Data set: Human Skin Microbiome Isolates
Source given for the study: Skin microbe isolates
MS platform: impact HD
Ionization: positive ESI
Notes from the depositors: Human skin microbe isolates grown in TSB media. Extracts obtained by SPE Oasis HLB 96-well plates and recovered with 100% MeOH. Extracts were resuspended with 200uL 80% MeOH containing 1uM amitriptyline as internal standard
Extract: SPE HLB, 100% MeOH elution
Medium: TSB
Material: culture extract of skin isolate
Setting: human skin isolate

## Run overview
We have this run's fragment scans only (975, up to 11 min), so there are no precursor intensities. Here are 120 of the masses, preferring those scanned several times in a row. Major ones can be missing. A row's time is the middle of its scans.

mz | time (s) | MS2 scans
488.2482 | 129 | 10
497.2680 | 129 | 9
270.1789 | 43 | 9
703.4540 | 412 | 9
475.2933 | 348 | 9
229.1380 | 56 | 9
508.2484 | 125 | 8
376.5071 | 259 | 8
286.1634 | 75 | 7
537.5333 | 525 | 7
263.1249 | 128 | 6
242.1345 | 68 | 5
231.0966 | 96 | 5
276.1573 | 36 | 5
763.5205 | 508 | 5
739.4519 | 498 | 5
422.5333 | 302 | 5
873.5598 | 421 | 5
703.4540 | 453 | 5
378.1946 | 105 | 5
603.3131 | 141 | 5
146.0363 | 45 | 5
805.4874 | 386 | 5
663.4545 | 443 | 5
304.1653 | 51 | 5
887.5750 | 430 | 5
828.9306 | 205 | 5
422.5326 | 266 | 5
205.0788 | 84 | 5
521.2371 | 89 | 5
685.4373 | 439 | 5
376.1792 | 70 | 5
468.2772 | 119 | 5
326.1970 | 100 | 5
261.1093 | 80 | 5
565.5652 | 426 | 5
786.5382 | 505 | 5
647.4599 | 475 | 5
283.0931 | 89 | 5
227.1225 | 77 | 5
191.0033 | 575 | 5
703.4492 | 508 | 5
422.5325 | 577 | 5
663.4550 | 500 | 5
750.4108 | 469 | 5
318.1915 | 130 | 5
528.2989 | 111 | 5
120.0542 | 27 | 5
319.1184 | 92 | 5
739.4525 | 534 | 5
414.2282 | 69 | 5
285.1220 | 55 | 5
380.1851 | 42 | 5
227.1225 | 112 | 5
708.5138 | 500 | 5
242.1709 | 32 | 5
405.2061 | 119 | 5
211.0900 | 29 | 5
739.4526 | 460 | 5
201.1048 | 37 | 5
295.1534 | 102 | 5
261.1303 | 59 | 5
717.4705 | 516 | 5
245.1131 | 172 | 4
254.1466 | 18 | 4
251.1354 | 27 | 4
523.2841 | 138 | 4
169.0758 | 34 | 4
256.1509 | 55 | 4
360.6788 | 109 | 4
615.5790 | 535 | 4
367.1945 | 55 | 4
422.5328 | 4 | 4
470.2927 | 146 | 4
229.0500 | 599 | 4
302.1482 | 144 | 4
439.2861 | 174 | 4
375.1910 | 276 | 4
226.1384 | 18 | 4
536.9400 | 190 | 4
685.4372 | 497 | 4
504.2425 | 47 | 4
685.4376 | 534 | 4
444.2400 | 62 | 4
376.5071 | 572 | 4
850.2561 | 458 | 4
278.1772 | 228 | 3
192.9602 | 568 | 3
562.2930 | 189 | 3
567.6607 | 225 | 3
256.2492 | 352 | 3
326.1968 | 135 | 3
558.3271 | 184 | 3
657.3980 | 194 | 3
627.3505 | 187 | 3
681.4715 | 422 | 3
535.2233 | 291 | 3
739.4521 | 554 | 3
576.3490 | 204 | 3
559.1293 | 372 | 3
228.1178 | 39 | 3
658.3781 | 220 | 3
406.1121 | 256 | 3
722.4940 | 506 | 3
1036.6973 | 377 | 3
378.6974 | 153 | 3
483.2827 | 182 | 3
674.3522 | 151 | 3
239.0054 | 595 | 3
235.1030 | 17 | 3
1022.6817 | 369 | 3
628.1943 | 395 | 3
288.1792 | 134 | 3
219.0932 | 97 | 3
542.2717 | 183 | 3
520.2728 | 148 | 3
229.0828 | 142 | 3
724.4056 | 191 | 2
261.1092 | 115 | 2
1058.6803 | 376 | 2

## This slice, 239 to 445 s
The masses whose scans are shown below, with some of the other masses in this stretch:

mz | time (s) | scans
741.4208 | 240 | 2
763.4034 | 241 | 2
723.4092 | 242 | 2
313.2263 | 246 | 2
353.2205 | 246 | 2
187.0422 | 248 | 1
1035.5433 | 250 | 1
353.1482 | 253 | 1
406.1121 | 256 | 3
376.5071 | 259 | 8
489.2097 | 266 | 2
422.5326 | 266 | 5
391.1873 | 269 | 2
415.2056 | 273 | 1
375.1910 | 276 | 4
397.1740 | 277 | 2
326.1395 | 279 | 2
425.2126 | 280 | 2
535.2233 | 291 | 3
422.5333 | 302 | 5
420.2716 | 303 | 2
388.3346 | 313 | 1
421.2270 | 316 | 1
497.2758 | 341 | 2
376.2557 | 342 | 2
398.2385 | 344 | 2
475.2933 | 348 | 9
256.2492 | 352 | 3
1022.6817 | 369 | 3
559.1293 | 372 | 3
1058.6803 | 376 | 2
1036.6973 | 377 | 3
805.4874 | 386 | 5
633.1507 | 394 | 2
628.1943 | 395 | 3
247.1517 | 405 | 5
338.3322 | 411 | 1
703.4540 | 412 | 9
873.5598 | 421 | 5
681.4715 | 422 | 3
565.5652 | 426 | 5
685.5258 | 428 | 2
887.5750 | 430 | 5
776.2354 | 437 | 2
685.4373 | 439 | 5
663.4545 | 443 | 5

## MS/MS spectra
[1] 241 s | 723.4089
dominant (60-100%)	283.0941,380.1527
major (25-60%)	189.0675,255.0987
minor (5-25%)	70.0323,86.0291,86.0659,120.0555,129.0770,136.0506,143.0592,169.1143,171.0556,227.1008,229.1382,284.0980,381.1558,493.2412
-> No formula scored well. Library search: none.

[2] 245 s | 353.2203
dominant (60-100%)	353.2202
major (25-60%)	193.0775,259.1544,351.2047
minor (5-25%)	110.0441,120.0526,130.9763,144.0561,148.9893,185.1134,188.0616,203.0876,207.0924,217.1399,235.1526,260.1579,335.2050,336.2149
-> Small ions: 144.0561 C8H6N3+. No formula scored well. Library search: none.

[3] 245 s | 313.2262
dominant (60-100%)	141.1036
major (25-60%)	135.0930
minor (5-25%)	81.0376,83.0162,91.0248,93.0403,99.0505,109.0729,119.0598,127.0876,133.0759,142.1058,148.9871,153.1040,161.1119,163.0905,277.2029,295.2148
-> Neutral losses: H2O to 295.2148. Small ions: 133.0759 C8H9N2+. No formula scored well. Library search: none.

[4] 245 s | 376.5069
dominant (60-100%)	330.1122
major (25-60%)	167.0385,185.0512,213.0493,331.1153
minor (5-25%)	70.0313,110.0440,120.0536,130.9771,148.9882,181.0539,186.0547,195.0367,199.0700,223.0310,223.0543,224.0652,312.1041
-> Likely inorganic or metal-containing ion. A better scan would help confirm this. (p = 0.73)

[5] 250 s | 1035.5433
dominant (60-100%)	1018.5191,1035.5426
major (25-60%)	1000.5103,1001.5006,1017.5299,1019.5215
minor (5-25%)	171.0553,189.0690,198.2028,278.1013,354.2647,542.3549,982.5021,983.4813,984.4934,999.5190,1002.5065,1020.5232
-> Neutral losses: H2O to 1017.5299, 2 H2O to 999.5190. No formula scored well. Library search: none.

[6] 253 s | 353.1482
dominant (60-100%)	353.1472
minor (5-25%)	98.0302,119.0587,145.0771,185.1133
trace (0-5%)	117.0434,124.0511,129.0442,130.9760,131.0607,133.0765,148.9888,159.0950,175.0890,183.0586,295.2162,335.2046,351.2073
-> Ion formula probably C18H22N2NaO4+. A better scan would help confirm this.

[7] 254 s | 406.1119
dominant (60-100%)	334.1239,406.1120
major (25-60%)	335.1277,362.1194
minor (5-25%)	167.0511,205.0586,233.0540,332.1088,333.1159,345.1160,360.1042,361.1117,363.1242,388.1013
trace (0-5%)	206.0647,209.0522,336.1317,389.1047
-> No formula scored well. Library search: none.

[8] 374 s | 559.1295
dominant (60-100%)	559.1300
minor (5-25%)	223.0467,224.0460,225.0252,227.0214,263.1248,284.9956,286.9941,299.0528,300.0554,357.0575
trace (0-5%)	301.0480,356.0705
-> Ion formula probably C26H25ClN6NaO3S+. A better scan would help confirm this. (p = 0.69).
Candidates for C26H25ClN6O3S [M+Na]+, with the chance of each:
  0.08 N#CCCN(C1CCCC1)S(=O)(=O)c1ccc(Nc2ncc3c(n2)-c2ccc(Cl)cc2NC(=O)C3)cc1
  0.03 [C-]#[N+]CCN(C1CCCC1)S(=O)(=O)c1ccc(Nc2ncc3c(n2)-c2ccc(Cl)cc2NC(=O)C3)cc1
  0.89 none of these
Fragment ions:
  223.0467: C6H9ClN6Na+
  225.0252: C10H10ClN2S+
  286.9941: C10H5ClN4NaO3+
  299.0528: C20H11OS+
  559.1300: precursor

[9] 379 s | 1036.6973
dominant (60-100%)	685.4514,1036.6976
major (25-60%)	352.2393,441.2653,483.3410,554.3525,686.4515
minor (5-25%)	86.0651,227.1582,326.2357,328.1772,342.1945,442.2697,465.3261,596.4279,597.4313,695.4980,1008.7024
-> Neutral losses: CO to 1008.7024. No formula scored well. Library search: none.

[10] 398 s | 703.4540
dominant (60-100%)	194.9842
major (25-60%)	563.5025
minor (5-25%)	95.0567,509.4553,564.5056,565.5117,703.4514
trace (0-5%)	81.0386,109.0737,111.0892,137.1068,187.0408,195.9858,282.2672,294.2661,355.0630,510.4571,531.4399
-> Ion formula probably C35H69NaO10P+.
Fragment ions:
  563.5025: C34H68NaO4+
  703.4514: precursor

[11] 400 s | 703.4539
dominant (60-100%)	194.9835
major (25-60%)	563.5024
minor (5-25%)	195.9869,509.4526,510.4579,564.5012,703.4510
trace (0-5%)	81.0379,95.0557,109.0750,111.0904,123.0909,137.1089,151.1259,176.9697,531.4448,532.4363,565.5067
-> Ion formula probably C35H69NaO10P+.
Fragment ions:
  509.4526: C30H62NaO4+
  563.5024: C34H68NaO4+
  703.4510: precursor

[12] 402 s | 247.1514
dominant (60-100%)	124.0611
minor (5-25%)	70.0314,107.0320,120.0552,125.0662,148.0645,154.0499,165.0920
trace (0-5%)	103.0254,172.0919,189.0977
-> No formula scored well. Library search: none.

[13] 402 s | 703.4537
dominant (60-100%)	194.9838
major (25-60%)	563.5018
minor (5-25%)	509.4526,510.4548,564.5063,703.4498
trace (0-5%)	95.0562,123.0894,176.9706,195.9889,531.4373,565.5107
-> Ion formula probably C35H69NaO10P+.
Fragment ions:
  509.4526: C30H62NaO4+
  563.5018: C34H68NaO4+
  703.4498: precursor

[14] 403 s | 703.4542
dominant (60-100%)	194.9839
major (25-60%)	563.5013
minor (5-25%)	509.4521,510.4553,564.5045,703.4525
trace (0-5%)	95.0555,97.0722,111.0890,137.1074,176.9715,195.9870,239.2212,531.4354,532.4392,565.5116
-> Ion formula probably C35H69NaO10P+.
Fragment ions:
  563.5013: C34H68NaO4+
  703.4525: precursor

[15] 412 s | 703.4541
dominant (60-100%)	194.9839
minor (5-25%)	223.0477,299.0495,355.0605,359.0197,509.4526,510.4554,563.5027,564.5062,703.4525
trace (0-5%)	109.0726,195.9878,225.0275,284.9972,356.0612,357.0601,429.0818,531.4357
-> Ion formula probably C35H69NaO10P+.
Fragment ions:
  284.9972: C5H11NaO10P+
  509.4526: C30H62NaO4+
  563.5027: C34H68NaO4+
  703.4525: precursor

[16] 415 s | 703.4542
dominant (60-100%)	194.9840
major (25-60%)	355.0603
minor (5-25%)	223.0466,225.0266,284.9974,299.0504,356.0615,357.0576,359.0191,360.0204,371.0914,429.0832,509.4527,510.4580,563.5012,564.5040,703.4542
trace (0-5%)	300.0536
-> Ion formula probably C35H69NaO10P+.
Fragment ions:
  284.9974: C5H11NaO10P+
  299.0504: C7H17NaO9P+
  509.4527: C30H62NaO4+
  563.5012: C34H68NaO4+
  703.4542: precursor

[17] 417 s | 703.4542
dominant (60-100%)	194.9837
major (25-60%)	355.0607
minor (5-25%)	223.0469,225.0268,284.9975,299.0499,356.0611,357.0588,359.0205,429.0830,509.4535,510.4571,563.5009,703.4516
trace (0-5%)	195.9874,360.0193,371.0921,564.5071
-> Ion formula probably C35H69NaO10P+.
Fragment ions:
  284.9975: C5H11NaO10P+
  509.4535: C30H62NaO4+
  563.5009: C34H68NaO4+
  703.4516: precursor

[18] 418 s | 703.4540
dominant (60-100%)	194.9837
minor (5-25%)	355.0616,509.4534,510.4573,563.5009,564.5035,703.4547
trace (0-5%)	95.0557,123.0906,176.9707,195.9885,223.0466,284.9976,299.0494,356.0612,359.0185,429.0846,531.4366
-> Ion formula probably C35H69NaO10P+.
Fragment ions:
  509.4534: C30H62NaO4+
  563.5009: C34H68NaO4+
  703.4547: precursor

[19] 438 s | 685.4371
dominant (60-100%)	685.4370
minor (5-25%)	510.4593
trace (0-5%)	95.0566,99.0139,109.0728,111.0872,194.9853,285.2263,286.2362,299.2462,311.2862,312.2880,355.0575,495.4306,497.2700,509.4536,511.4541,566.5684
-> Ion formula probably C37H67O7P2+. A better scan would help confirm this.

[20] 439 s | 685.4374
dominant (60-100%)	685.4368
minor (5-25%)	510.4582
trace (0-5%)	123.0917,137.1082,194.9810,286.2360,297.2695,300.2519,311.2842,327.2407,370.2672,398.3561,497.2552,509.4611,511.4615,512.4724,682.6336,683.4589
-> Ion formula probably C37H67O7P2+. A better scan would help confirm this.

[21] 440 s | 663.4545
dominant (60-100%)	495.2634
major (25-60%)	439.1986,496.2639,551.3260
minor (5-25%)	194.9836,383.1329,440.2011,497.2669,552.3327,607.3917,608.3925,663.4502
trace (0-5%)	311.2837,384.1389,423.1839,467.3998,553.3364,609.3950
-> Likely Tris(2,4-di-tert-butylphenyl)phosphate, CC(C)(C)c1ccc(OP(=O)(Oc2ccc(C(C)(C)C)cc2C(C)(C)C)Oc2ccc(C(C)(C)C)cc2C(C)(C)C)c(C(C)(C)C)c1 (C42H63O4P, [M+H]+).

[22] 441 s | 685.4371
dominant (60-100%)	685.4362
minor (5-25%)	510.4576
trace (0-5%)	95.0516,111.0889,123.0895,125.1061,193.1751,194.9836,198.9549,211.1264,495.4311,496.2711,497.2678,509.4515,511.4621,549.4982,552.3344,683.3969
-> Comes out with scan 21, and the two masses fit one molecule, C42H63O4P, as [M+H]+ there and [M+Na]+ here. Without that clue: Ion formula probably C37H67O7P2+. A better scan would help confirm this. (p = 0.80).
Fragment ions:
  198.9549: C3H5O6P2+
  685.4362: precursor

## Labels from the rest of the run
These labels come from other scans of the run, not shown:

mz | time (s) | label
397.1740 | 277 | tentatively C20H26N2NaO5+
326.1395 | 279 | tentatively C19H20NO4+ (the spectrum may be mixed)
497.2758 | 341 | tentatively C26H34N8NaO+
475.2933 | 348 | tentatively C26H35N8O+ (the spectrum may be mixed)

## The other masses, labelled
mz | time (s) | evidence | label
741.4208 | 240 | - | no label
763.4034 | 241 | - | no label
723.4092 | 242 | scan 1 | no label
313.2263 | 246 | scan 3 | no label
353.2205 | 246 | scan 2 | no label
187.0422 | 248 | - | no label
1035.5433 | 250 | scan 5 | no label
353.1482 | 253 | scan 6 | tentatively C18H22N2NaO4+
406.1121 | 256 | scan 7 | no label
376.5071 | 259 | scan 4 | probably an inorganic or metal-containing ion
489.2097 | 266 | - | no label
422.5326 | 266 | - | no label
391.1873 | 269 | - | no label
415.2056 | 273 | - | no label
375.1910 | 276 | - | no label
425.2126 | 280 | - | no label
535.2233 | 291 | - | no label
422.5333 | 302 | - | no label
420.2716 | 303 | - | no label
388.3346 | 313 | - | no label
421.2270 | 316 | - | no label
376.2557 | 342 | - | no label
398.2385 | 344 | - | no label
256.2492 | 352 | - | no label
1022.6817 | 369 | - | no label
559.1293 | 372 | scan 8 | tentatively C26H25ClN6NaO3S+
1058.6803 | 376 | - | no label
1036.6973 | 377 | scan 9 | no label
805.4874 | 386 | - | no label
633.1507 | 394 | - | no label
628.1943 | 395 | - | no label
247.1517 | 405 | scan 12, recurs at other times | no label (perhaps background, or a peak's tail)
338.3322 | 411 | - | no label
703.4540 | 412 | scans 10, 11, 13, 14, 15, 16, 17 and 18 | tentatively C35H69NaO10P+
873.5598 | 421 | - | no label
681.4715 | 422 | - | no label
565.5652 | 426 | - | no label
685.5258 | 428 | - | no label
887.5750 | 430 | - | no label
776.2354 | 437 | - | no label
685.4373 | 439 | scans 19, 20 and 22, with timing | tentatively C37H67O7P2+, though it may just be [M+Na]+ of the molecule that gives 663.4545 (likely Tris(2,4-di-tert-butylphenyl)phosphate), usually a lab contaminant
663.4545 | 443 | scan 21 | likely Tris(2,4-di-tert-butylphenyl)phosphate, C42H63O4P [M+H]+, usually a lab contaminant